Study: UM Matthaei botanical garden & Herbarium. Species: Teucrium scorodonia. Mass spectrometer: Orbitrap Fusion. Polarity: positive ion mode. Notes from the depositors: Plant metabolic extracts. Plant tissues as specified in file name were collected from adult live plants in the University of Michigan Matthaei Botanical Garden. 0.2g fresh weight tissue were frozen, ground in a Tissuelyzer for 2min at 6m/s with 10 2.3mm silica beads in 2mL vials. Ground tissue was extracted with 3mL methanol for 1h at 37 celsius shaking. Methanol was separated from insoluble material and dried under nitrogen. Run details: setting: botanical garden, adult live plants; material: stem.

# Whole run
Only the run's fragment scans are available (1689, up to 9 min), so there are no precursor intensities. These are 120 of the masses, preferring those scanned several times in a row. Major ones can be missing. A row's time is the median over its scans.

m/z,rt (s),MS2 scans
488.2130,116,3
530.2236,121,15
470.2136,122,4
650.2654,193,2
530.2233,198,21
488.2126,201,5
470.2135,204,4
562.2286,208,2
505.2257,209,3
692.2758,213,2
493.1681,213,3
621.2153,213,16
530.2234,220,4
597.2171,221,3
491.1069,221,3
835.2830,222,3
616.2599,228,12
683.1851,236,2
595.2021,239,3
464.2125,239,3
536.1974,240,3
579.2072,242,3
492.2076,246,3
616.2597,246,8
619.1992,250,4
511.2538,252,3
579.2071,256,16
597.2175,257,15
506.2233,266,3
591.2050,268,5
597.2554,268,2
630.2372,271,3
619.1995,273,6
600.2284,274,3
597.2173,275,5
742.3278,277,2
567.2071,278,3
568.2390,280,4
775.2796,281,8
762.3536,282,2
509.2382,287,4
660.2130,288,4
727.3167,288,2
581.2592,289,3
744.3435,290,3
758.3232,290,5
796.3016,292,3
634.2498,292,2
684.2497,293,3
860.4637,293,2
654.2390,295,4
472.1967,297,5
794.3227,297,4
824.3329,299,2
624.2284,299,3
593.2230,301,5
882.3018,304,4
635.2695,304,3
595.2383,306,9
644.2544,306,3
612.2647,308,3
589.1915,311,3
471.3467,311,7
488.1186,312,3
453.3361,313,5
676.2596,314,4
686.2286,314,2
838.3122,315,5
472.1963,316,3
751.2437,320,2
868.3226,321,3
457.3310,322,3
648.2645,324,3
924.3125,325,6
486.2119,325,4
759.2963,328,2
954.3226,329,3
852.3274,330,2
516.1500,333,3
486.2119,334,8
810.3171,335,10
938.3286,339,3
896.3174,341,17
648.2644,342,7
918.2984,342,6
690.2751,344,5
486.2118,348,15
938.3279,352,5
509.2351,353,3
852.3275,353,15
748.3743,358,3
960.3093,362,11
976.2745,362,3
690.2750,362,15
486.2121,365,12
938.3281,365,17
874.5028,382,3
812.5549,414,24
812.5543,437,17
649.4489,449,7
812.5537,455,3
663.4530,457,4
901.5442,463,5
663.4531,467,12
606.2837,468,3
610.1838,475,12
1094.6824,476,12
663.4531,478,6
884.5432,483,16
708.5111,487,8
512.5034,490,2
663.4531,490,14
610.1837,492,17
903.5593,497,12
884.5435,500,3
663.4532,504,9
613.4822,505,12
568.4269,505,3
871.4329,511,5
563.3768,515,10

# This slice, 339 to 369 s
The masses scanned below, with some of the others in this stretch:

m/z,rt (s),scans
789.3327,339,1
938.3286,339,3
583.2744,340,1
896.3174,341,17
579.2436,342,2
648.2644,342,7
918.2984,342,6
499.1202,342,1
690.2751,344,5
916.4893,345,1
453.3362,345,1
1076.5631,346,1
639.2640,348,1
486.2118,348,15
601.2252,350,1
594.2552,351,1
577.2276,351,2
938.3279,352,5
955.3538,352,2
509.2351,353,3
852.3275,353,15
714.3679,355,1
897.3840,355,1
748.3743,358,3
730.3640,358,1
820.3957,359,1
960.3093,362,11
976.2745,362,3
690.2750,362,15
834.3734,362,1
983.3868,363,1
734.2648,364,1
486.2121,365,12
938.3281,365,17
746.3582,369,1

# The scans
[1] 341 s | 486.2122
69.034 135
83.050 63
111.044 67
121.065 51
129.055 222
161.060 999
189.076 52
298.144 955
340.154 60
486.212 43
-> Ion formula C26H32NO8+; adduct and structure open.
Peak formulas, by exact mass:
  486.212 C26H32NO8+ precursor
  340.154 C20H22NO4+
  298.144 C18H20NO3+
  189.076 C8H13O5+
  161.060 C10H9O2+
  129.055 C6H9O3+
  121.065 C8H9O+
  111.044 C6H7O2+
  83.050 C5H7O+
  69.034 C4H5O+

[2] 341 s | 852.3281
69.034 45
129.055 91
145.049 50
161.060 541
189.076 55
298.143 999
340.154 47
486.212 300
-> Likely formula C40H53NO19 ([M+H]+, ion C40H54NO19+). Likely class: Organooxygen compounds.
Peak formulas, by exact mass:
  486.212 C26H32NO8+
  340.154 C20H22NO4+
  298.143 C18H20NO3+
  189.076 C8H13O5+
  161.060 C10H9O2+
  145.049 C6H9O4+
  129.055 C6H9O3+
  69.034 C4H5O+

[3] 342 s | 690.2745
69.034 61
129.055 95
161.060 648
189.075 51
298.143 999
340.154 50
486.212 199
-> Likely formula C34H43NO14 ([M+H]+, ion C34H44NO14+). Likely class: Organooxygen compounds.
Peak formulas, by exact mass:
  486.212 C26H32NO8+
  340.154 C20H22NO4+
  298.143 C18H20NO3+
  189.075 C8H13O5+
  161.060 C10H9O2+
  129.055 C6H9O3+
  69.034 C4H5O+

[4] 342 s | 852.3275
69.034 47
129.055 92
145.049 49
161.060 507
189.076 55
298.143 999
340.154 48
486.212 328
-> Likely formula C40H53NO19 ([M+H]+, ion C40H54NO19+). Likely class: Organooxygen compounds.
Peak formulas, by exact mass:
  486.212 C26H32NO8+
  340.154 C20H22NO4+
  298.143 C18H20NO3+
  189.076 C8H13O5+
  161.060 C10H9O2+
  145.049 C6H9O4+
  129.055 C6H9O3+
  69.034 C4H5O+

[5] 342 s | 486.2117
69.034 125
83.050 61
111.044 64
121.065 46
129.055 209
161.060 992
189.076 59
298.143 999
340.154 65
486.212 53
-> Likely formula C26H31NO8 ([M+H]+, ion C26H32NO8+).
Possible structures for C26H31NO8 [M+H]+ (probability):
  COc1ccc(C=CC(=O)NCCc2ccc(OC3OC(C)C(OC(C)=O)C(O)C3O)cc2)cc1 (in silico) (16%)
  other (84%)
Peak formulas, by exact mass:
  486.212 C26H32NO8+ precursor
  340.154 C20H22NO4+
  298.143 C18H20NO3+
  189.076 C8H13O5+
  161.060 C10H9O2+
  129.055 C6H9O3+
  121.065 C8H9O+
  111.044 C6H7O2+
  83.050 C5H7O+
  69.034 C4H5O+

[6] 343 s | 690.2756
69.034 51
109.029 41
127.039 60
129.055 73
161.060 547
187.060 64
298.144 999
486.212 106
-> Likely formula C34H43NO14 ([M+H]+, ion C34H44NO14+).
Peak formulas, by exact mass:
  486.212 C26H32NO8+
  298.144 C18H20NO3+
  187.060 C8H11O5+
  161.060 C10H9O2+
  129.055 C6H9O3+
  127.039 C6H7O3+
  109.029 C6H5O2+
  69.034 C4H5O+

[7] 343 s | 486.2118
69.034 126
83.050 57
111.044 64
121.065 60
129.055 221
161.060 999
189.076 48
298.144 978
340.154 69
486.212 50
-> Likely formula C26H31NO8 ([M+H]+, ion C26H32NO8+).
Possible structures for C26H31NO8 [M+H]+ (probability):
  COc1ccc(C=CC(=O)NCCc2ccc(OC3OC(C)C(OC(C)=O)C(O)C3O)cc2)cc1 (in silico) (16%)
  other (84%)
Peak formulas, by exact mass:
  486.212 C26H32NO8+ precursor
  340.154 C20H22NO4+
  298.144 C18H20NO3+
  189.076 C8H13O5+
  161.060 C10H9O2+
  129.055 C6H9O3+
  121.065 C8H9O+
  111.044 C6H7O2+
  83.050 C5H7O+
  69.034 C4H5O+

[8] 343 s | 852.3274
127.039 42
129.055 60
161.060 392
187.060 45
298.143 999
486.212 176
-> Likely formula C40H53NO19 ([M+H]+, ion C40H54NO19+).
Peak formulas, by exact mass:
  486.212 C26H32NO8+
  298.143 C18H20NO3+
  187.060 C8H11O5+
  161.060 C10H9O2+
  129.055 C6H9O3+
  127.039 C6H7O3+

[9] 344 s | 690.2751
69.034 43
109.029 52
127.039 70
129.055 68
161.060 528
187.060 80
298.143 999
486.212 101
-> Likely formula C34H43NO14 ([M+H]+, ion C34H44NO14+). Likely class: Organooxygen compounds.
Peak formulas, by exact mass:
  486.212 C26H32NO8+
  298.143 C18H20NO3+
  187.060 C8H11O5+
  161.060 C10H9O2+
  129.055 C6H9O3+
  127.039 C6H7O3+
  109.029 C6H5O2+
  69.034 C4H5O+

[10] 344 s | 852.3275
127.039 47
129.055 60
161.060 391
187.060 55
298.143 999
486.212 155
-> Likely formula C40H53NO19 ([M+H]+, ion C40H54NO19+). Likely class: Organooxygen compounds.
Peak formulas, by exact mass:
  486.212 C26H32NO8+
  298.143 C18H20NO3+
  187.060 C8H11O5+
  161.060 C10H9O2+
  129.055 C6H9O3+
  127.039 C6H7O3+

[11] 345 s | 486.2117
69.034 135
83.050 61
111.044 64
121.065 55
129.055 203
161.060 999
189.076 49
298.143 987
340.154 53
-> Likely formula C26H31NO8 ([M+H]+, ion C26H32NO8+).
Possible structures for C26H31NO8 [M+H]+ (probability):
  COc1ccc(C=CC(=O)NCCc2ccc(OC3OC(C)C(OC(C)=O)C(O)C3O)cc2)cc1 (in silico) (16%)
  other (84%)
Peak formulas, by exact mass:
  340.154 C20H22NO4+
  298.143 C18H20NO3+
  189.076 C8H13O5+
  161.060 C10H9O2+
  129.055 C6H9O3+
  121.065 C8H9O+
  111.044 C6H7O2+
  83.050 C5H7O+
  69.034 C4H5O+

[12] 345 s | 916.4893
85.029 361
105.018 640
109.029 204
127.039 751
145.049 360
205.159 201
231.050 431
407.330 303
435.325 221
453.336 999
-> Likely formula C45H70O18 ([M+NH4]+, ion C45H74NO18+).
Peak formulas, by exact mass:
  453.336 C30H45O3+
  435.325 C30H43O2+
  407.330 C29H43O+
  231.050 C9H11O7+
  205.159 C14H21O+
  145.049 C6H9O4+
  127.039 C6H7O3+
  109.029 C6H5O2+
  105.018 C3H5O4+
  85.029 C4H5O2+

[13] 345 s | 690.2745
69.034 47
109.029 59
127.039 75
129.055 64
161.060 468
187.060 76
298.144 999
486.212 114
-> Likely formula C34H43NO14 ([M+H]+, ion C34H44NO14+). Likely class: Organooxygen compounds.
Peak formulas, by exact mass:
  486.212 C26H32NO8+
  298.144 C18H20NO3+
  187.060 C8H11O5+
  161.060 C10H9O2+
  129.055 C6H9O3+
  127.039 C6H7O3+
  109.029 C6H5O2+
  69.034 C4H5O+

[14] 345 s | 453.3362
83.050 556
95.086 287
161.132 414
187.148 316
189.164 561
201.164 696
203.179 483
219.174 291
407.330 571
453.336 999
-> Ion formula C30H45O3+; adduct and structure open.
Peak formulas, by exact mass:
  453.336 C30H45O3+ precursor
  407.330 C29H43O+ (loss of CH2O2)
  219.174 C15H23O+
  203.179 C15H23+
  201.164 C15H21+
  189.164 C14H21+
  187.148 C14H19+
  161.132 C12H17+
  95.086 C7H11+
  83.050 C5H7O+

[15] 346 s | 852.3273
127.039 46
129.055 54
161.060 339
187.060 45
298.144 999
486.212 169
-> Likely formula C40H53NO19 ([M+H]+, ion C40H54NO19+). Likely class: Organooxygen compounds.
Peak formulas, by exact mass:
  486.212 C26H32NO8+
  298.144 C18H20NO3+
  187.060 C8H11O5+
  161.060 C10H9O2+
  129.055 C6H9O3+
  127.039 C6H7O3+

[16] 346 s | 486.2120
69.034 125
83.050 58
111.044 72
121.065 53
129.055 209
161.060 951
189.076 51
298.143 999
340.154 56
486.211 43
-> Likely formula C26H31NO8 ([M+H]+, ion C26H32NO8+).
Possible structures for C26H31NO8 [M+H]+ (probability):
  COc1ccc(C=CC(=O)NCCc2ccc(OC3OC(C)C(OC(C)=O)C(O)C3O)cc2)cc1 (in silico) (16%)
  other (84%)
Peak formulas, by exact mass:
  486.211 C26H32NO8+ precursor
  340.154 C20H22NO4+
  298.143 C18H20NO3+
  189.076 C8H13O5+
  161.060 C10H9O2+
  129.055 C6H9O3+
  121.065 C8H9O+
  111.044 C6H7O2+
  83.050 C5H7O+
  69.034 C4H5O+

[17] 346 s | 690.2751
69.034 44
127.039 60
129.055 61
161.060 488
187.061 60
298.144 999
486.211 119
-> Likely formula C34H43NO14 ([M+H]+, ion C34H44NO14+).
Peak formulas, by exact mass:
  298.144 C18H20NO3+
  187.061 C8H11O5+
  161.060 C10H9O2+
  129.055 C6H9O3+
  127.039 C6H7O3+
  69.034 C4H5O+

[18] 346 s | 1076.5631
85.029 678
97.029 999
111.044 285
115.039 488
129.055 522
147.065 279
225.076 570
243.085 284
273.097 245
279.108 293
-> Likely formula C52H82O22 ([M+NH4]+, ion C52H86NO22+). Likely class: Prenol lipids.
Possible structures for C52H82O22 [M+NH4]+ (probability):
  CC1=CCC2(C(=O)OC3OC(COC4OC(CO)C(OC5OC(C)C(O)C(OC6OCC(O)C(O)C6O)C5O)C(O)C4O)C(O)C(O)C3O)CCC3(C)C(=CCC4C5(C)CC(O)C(O)C(C)(C)C5CCC43C)C2C1 (12%)
  other (88%)
Peak formulas, by exact mass:
  279.108 C11H19O8+
  273.097 C12H17O7+
  225.076 C11H13O5+
  147.065 C6H11O4+
  129.055 C6H9O3+
  115.039 C5H7O3+
  111.044 C6H7O2+
  97.029 C5H5O2+
  85.029 C4H5O2+

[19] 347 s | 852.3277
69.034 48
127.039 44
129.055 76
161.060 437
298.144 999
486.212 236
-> Likely formula C40H53NO19 ([M+H]+, ion C40H54NO19+). Likely class: Organooxygen compounds.
Peak formulas, by exact mass:
  486.212 C26H32NO8+
  298.144 C18H20NO3+
  161.060 C10H9O2+
  129.055 C6H9O3+
  127.039 C6H7O3+
  69.034 C4H5O+

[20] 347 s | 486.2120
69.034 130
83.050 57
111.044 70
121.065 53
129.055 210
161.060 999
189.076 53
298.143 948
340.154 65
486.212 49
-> Likely formula C26H31NO8 ([M+H]+, ion C26H32NO8+).
Possible structures for C26H31NO8 [M+H]+ (probability):
  COc1ccc(C=CC(=O)NCCc2ccc(OC3OC(C)C(OC(C)=O)C(O)C3O)cc2)cc1 (in silico) (16%)
  other (84%)
Peak formulas, by exact mass:
  486.212 C26H32NO8+ precursor
  340.154 C20H22NO4+
  298.143 C18H20NO3+
  189.076 C8H13O5+
  161.060 C10H9O2+
  129.055 C6H9O3+
  121.065 C8H9O+
  111.044 C6H7O2+
  83.050 C5H7O+
  69.034 C4H5O+

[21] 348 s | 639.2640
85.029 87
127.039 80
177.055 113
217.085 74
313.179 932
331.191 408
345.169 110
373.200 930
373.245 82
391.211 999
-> Likely formula C31H42O14 ([M+H]+, ion C31H43O14+). Likely class: Prenol lipids.
Peak formulas, by exact mass:
  391.211 C22H31O6+
  373.200 C22H29O5+
  345.169 C20H25O5+
  331.191 C20H27O4+
  313.179 C20H25O3+
  177.055 C10H9O3+
  127.039 C6H7O3+
  85.029 C4H5O2+

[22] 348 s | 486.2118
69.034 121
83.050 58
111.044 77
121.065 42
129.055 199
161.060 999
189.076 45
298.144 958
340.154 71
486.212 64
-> Likely formula C26H31NO8 ([M+H]+, ion C26H32NO8+).
Possible structures for C26H31NO8 [M+H]+ (probability):
  COc1ccc(C=CC(=O)NCCc2ccc(OC3OC(C)C(OC(C)=O)C(O)C3O)cc2)cc1 (in silico) (16%)
  other (84%)
Peak formulas, by exact mass:
  486.212 C26H32NO8+ precursor
  340.154 C20H22NO4+
  298.144 C18H20NO3+
  189.076 C8H13O5+
  161.060 C10H9O2+
  129.055 C6H9O3+
  121.065 C8H9O+
  111.044 C6H7O2+
  83.050 C5H7O+
  69.034 C4H5O+

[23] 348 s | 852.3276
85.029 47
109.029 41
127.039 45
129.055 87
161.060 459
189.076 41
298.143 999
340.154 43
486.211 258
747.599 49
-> Likely formula C40H53NO19 ([M+H]+, ion C40H54NO19+). Likely class: Organooxygen compounds.
Peak formulas, by exact mass:
  486.211 C26H32NO8+
  340.154 C20H22NO4+
  298.143 C18H20NO3+
  189.076 C8H13O5+
  161.060 C10H9O2+
  129.055 C6H9O3+
  127.039 C6H7O3+
  109.029 C6H5O2+
  85.029 C4H5O2+

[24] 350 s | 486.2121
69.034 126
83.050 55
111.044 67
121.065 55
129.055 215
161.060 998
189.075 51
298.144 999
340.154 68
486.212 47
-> Likely formula C26H31NO8 ([M+H]+, ion C26H32NO8+).
Possible structures for C26H31NO8 [M+H]+ (probability):
  COc1ccc(C=CC(=O)NCCc2ccc(OC3OC(C)C(OC(C)=O)C(O)C3O)cc2)cc1 (in silico) (16%)
  other (84%)
Peak formulas, by exact mass:
  486.212 C26H32NO8+ precursor
  340.154 C20H22NO4+
  298.144 C18H20NO3+
  189.075 C8H13O5+
  161.060 C10H9O2+
  129.055 C6H9O3+
  121.065 C8H9O+
  111.044 C6H7O2+
  83.050 C5H7O+
  69.034 C4H5O+

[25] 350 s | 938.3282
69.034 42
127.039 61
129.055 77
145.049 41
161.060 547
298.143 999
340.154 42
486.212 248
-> Ion formula C43H56NO22+; adduct and structure open.
Peak formulas, by exact mass:
  486.212 C26H32NO8+
  340.154 C20H22NO4+
  298.143 C18H20NO3+
  161.060 C10H9O2+
  145.049 C6H9O4+
  129.055 C6H9O3+
  127.039 C6H7O3+
  69.034 C4H5O+

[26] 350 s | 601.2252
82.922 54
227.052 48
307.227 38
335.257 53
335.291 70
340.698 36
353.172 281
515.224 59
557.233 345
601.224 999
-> Ion formula C29H38NaO12+; adduct and structure open. A better scan would help confirm this.

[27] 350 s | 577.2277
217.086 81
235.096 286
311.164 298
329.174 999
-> Best ion formula, uncertain: C29H37O12+.
Peak formulas, by exact mass:
  329.174 C20H25O4+
  311.164 C20H23O3+
  235.096 C13H15O4+
  217.086 C13H13O3+

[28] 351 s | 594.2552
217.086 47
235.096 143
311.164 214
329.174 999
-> Best ion formula, uncertain: C29H40NO12+.
Peak formulas, by exact mass:
  329.174 C20H25O4+
  311.164 C20H23O3+
  235.096 C13H15O4+
  217.086 C13H13O3+

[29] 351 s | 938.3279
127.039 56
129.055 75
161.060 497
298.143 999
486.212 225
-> Ion formula C43H56NO22+; adduct and structure open.
Peak formulas, by exact mass:
  486.212 C26H32NO8+
  298.143 C18H20NO3+
  161.060 C10H9O2+
  129.055 C6H9O3+
  127.039 C6H7O3+

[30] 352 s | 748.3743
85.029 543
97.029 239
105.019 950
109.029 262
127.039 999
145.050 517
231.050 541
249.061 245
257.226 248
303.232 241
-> Likely formula C35H54O16 ([M+NH4]+, ion C35H58NO16+).
Peak formulas, by exact mass:
  303.232 C20H31O2+
  257.226 C19H29+
  249.061 C9H13O8+
  231.050 C9H11O7+
  145.050 C6H9O4+
  127.039 C6H7O3+
  109.029 C6H5O2+
  105.019 C3H5O4+
  97.029 C5H5O2+
  85.029 C4H5O2+

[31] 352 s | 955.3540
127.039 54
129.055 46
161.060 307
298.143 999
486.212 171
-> Likely formula C43H55NO22 ([M+NH4]+, ion C43H59N2O22+). Likely class: Organooxygen compounds. This ion alone may not settle the call.
Peak formulas, by exact mass:
  486.212 C26H32NO8+
  298.143 C18H20NO3+
  161.060 C10H9O2+
  129.055 C6H9O3+
  127.039 C6H7O3+

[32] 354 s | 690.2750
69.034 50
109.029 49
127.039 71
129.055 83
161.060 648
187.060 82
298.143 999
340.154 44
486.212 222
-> Likely formula C34H43NO14 ([M+H]+, ion C34H44NO14+). Likely class: Organooxygen compounds.
Peak formulas, by exact mass:
  486.212 C26H32NO8+
  340.154 C20H22NO4+
  298.143 C18H20NO3+
  187.060 C8H11O5+
  161.060 C10H9O2+
  129.055 C6H9O3+
  127.039 C6H7O3+
  109.029 C6H5O2+
  69.034 C4H5O+

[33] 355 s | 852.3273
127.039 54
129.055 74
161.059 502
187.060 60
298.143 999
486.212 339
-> Likely formula C40H53NO19 ([M+H]+, ion C40H54NO19+). Likely class: Organooxygen compounds.
Peak formulas, by exact mass:
  486.212 C26H32NO8+
  298.143 C18H20NO3+
  187.060 C8H11O5+
  161.059 C10H9O2+
  129.055 C6H9O3+
  127.039 C6H7O3+

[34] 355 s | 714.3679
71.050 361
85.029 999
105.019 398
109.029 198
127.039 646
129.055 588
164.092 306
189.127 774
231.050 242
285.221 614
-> Ion formula C35H56NO14+; adduct and structure open. Likely class: Prenol lipids.
Peak formulas, by exact mass:
  285.221 C20H29O+
  231.050 C9H11O7+
  189.127 C13H17O+
  164.092 C6H14NO4+
  129.055 C6H9O3+
  127.039 C6H7O3+
  109.029 C6H5O2+
  105.019 C3H5O4+
  85.029 C4H5O2+
  71.050 C4H7O+

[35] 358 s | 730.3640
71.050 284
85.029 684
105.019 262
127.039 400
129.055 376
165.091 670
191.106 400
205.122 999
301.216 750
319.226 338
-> Likely formula C35H52O15 ([M+NH4]+, ion C35H56NO15+).
Possible structures for C35H52O15 [M+NH4]+ (probability):
  CC1OC(OC2CCC3(C=O)C4CCC5(C)C(C6=COC(=O)C6)CCC5(O)C4CCC3(O)C2)C(O)C(O)C1OC1OC(CO)C(O)C(O)C1O (5%)
  Convalloside, CC1OC(OC2CCC3(C=O)C4CCC5(C)C(C6=CC(=O)OC6)CCC5(O)C4CCC3(O)C2)C(O)C(O)C1OC1OC(CO)C(O)C(O)C1O (5%)
  CC1OC(OC2C(C)OC(OC3CCC4(C=O)C5C(O)CC6(C)C(C7=CC(=O)OC7)CCC6(O)C5CCC4(O)C3)C(O)C2O)C(O)C(O)C1O (4%)
  other (86%)
Peak formulas, by exact mass:
  319.226 C20H31O3+
  301.216 C20H29O2+
  205.122 C13H17O2+
  191.106 C12H15O2+
  165.091 C10H13O2+
  129.055 C6H9O3+
  127.039 C6H7O3+
  105.019 C3H5O4+
  85.029 C4H5O2+
  71.050 C4H7O+

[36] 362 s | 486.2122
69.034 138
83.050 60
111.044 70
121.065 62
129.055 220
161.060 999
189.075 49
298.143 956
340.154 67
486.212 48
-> Ion formula C26H32NO8+; adduct and structure open.
Peak formulas, by exact mass:
  486.212 C26H32NO8+ precursor
  340.154 C20H22NO4+
  298.143 C18H20NO3+
  189.075 C8H13O5+
  161.060 C10H9O2+
  129.055 C6H9O3+
  121.065 C8H9O+
  111.044 C6H7O2+
  83.050 C5H7O+
  69.034 C4H5O+

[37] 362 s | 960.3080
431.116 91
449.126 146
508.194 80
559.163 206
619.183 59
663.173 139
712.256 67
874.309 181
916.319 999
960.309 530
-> Likely formula C43H55NO22 ([M+Na]+, ion C43H55NNaO22+). Likely class: Organooxygen compounds.
Peak formulas, by exact mass:
  960.309 C43H55NNaO22+ precursor
  916.319 C42H55NNaO20+ (loss of CO2)
  663.173 C25H36NaO19+
  449.126 C16H26NaO13+
  431.116 C16H24NaO12+

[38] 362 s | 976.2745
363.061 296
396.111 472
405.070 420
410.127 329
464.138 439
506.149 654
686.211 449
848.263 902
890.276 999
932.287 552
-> Neutral losses: CO2 to 932.287, C3H2O3 to 890.276.

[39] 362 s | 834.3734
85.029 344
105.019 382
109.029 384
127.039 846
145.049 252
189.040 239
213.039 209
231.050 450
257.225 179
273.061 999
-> Likely formula C38H56O19 ([M+NH4]+, ion C38H60NO19+).
Peak formulas, by exact mass:
  273.061 C11H13O8+
  231.050 C9H11O7+
  213.039 C9H9O6+
  189.040 C7H9O6+
  145.049 C6H9O4+
  127.039 C6H7O3+
  109.029 C6H5O2+
  105.019 C3H5O4+
  85.029 C4H5O2+

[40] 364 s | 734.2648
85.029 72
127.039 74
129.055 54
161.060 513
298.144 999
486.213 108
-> Formula candidates: C35H44NO16+, score 0.74. The first would be C35H40O16 as [M+NH4]+. Assuming C35H44NO16+: fragment formulas: 486.213 C26H32NO8+, 298.144 C18H20NO3+, 161.060 C10H9O2+, 129.055 C6H9O3+, 127.039 C6H7O3+, 85.029 C4H5O2+.

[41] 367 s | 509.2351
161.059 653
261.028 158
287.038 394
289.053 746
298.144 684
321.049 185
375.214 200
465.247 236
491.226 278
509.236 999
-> Likely formula C24H38O10 ([M+Na]+, ion C24H38NaO10+). A better scan would help confirm this.
Peak formulas, by exact mass:
  509.236 C24H38NaO10+ precursor
  491.226 C24H36NaO9+ (loss of H2O)
  465.247 C23H38NaO8+ (loss of CO2)
  375.214 C20H32NaO5+
  289.053 C9H14NaO9+
  287.038 C9H12NaO9+
  161.059 C10H9O2+

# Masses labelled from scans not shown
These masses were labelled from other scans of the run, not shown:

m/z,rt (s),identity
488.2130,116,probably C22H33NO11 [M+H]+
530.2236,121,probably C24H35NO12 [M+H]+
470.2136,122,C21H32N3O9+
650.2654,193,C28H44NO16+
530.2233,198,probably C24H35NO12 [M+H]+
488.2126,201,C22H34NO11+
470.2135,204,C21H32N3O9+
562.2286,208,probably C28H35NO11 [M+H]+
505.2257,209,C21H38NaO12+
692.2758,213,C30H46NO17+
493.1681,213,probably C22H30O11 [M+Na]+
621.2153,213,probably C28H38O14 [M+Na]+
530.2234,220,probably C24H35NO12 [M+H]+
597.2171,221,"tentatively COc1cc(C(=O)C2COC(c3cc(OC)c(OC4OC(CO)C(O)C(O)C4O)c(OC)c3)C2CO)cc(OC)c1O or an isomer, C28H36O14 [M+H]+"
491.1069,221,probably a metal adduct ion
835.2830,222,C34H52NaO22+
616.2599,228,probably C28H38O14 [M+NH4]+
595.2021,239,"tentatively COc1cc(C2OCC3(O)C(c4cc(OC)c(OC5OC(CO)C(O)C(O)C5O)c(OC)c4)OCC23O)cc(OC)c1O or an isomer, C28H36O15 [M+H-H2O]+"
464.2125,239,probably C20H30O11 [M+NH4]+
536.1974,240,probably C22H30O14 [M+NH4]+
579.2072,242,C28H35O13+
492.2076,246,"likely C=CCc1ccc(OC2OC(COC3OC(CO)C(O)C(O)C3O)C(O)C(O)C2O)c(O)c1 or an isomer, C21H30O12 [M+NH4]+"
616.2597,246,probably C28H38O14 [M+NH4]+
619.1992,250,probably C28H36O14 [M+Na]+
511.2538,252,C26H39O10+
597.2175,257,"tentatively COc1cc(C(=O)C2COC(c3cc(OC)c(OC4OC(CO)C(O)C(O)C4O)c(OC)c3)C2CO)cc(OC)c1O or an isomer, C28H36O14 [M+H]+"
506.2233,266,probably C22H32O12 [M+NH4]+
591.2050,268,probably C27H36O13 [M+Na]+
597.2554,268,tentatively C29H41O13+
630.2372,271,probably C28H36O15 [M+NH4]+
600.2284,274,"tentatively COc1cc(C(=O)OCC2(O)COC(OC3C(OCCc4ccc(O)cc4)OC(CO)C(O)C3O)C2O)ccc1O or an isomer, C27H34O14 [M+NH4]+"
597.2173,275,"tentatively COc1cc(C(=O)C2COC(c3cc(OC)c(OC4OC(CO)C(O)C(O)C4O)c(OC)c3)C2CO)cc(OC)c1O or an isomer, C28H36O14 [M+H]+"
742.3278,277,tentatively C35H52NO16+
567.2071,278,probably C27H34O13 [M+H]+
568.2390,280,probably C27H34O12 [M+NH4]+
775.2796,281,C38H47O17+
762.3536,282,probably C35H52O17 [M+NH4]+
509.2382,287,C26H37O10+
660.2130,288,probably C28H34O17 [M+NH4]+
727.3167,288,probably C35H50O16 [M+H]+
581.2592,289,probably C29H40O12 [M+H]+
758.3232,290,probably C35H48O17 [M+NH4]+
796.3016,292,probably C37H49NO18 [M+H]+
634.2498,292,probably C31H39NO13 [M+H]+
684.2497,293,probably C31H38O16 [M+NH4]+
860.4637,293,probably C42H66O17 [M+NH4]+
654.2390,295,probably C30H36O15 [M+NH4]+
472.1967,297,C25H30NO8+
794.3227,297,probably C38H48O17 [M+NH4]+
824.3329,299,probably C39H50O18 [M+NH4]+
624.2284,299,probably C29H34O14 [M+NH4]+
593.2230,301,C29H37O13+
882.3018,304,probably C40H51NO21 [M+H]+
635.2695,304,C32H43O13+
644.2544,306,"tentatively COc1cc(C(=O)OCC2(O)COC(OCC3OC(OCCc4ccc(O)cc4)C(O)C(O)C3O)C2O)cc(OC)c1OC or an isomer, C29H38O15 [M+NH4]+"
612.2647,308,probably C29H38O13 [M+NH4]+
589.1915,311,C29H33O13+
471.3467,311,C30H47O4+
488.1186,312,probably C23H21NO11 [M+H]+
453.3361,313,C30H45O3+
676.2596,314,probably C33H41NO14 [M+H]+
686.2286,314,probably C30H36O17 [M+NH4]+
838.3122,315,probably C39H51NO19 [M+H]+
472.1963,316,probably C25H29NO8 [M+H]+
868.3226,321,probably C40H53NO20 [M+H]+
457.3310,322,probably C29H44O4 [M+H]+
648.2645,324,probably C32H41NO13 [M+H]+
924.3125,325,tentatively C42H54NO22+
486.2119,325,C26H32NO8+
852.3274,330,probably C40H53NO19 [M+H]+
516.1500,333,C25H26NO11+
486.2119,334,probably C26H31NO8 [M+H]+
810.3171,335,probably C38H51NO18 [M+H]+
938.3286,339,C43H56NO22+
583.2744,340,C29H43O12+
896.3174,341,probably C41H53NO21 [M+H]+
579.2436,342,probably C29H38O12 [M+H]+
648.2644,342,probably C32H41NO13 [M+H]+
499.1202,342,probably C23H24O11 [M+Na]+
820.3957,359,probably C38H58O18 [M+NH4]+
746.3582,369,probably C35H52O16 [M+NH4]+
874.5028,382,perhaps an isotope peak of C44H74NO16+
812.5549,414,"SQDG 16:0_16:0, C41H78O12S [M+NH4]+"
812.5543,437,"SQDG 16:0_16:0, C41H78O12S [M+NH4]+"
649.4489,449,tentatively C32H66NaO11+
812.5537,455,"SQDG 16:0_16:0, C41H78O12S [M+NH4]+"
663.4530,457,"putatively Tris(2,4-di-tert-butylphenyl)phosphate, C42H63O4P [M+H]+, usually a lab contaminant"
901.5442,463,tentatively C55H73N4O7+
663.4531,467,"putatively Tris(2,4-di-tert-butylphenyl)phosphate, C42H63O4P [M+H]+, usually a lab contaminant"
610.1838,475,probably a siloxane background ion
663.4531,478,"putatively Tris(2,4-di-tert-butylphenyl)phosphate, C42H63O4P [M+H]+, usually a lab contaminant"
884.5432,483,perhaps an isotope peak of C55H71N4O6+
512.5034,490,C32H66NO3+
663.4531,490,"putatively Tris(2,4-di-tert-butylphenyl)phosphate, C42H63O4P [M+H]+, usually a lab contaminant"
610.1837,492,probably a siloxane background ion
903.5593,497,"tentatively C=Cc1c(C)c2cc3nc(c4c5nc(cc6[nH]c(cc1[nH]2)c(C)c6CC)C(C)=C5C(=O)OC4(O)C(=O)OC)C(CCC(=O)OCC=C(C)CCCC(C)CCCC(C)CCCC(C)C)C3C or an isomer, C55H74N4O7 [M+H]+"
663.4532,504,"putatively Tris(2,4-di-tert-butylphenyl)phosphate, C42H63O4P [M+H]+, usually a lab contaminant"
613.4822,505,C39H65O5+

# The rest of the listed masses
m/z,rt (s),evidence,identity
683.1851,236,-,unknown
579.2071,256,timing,probably [M+H-H2O]+ of the molecule that gives 597.2175 (C28H36O14)
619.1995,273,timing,probably [M+Na]+ of the molecule that gives 597.2173 (C28H36O14)
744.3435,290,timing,probably [M+NH4]+ of the molecule that gives 727.3167 (C35H50O16)
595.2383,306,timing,probably [M+H]+ of the molecule that gives 612.2647 (C29H38O13)
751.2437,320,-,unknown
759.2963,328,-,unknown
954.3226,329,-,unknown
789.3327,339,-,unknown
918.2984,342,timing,probably [M+Na]+ of the molecule that gives 896.3174 (C41H53NO21)
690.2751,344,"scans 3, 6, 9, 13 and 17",probably C34H43NO14 [M+H]+
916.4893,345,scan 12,probably C45H70O18 [M+NH4]+
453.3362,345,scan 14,C30H45O3+
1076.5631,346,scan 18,probably C52H82O22 [M+NH4]+
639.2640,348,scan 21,probably C31H42O14 [M+H]+
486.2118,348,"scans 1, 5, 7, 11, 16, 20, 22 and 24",probably C26H31NO8 [M+H]+
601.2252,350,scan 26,probably C29H38NaO12+
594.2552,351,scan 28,tentatively C29H40NO12+
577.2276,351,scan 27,tentatively C29H37O12+
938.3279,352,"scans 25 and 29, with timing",probably [M+H]+ of the molecule that gives 955.3538 (C43H55NO22)
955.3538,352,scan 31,probably C43H55NO22 [M+NH4]+
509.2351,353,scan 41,probably C24H38O10 [M+Na]+
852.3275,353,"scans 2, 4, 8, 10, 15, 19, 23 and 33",probably C40H53NO19 [M+H]+
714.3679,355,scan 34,C35H56NO14+
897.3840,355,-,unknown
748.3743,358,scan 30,probably C35H54O16 [M+NH4]+
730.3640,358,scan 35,probably C35H52O15 [M+NH4]+
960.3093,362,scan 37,probably C43H55NO22 [M+Na]+
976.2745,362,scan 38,unknown
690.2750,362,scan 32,probably C34H43NO14 [M+H]+
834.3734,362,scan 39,probably C38H56O19 [M+NH4]+
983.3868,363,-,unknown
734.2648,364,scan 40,unknown
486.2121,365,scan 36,C26H32NO8+
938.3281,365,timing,probably [M+H]+ of the molecule that gives 960.3093 (C43H55NO22)
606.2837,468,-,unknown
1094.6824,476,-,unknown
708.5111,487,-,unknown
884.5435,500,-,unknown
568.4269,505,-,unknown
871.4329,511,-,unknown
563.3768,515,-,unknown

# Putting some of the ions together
- At 257 s, 2 masses probably come from one molecule, tentatively COc1cc(C(=O)C2COC(c3cc(OC)c(OC4OC(CO)C(O)C(O)C4O)c(OC)c3)C2CO)cc(OC)c1O or an isomer (C28H36O14): 597.2175 [M+H]+ and 579.2071 [M+H-H2O]+.
- At 275 s, 2 masses probably come from one molecule, tentatively COc1cc(C(=O)C2COC(c3cc(OC)c(OC4OC(CO)C(O)C(O)C4O)c(OC)c3)C2CO)cc(OC)c1O or an isomer (C28H36O14): 597.2173 [M+H]+ and 619.1995 [M+Na]+.
- At 288 s, 2 masses probably come from one molecule, C35H50O16: 727.3167 [M+H]+ and 744.3435 [M+NH4]+.
- At 308 s, 2 masses probably come from one molecule, C29H38O13: 612.2647 [M+NH4]+ and 595.2383 [M+H]+.
- At 341 s, 2 masses probably come from one molecule, C41H53NO21: 896.3174 [M+H]+ and 918.2984 [M+Na]+.
- At 352 s, 2 masses probably come from one molecule, C43H55NO22: 955.3538 [M+NH4]+ and 938.3279 [M+H]+.
- At 362 s, 2 masses probably come from one molecule, C43H55NO22: 960.3093 [M+Na]+ and 938.3281 [M+H]+.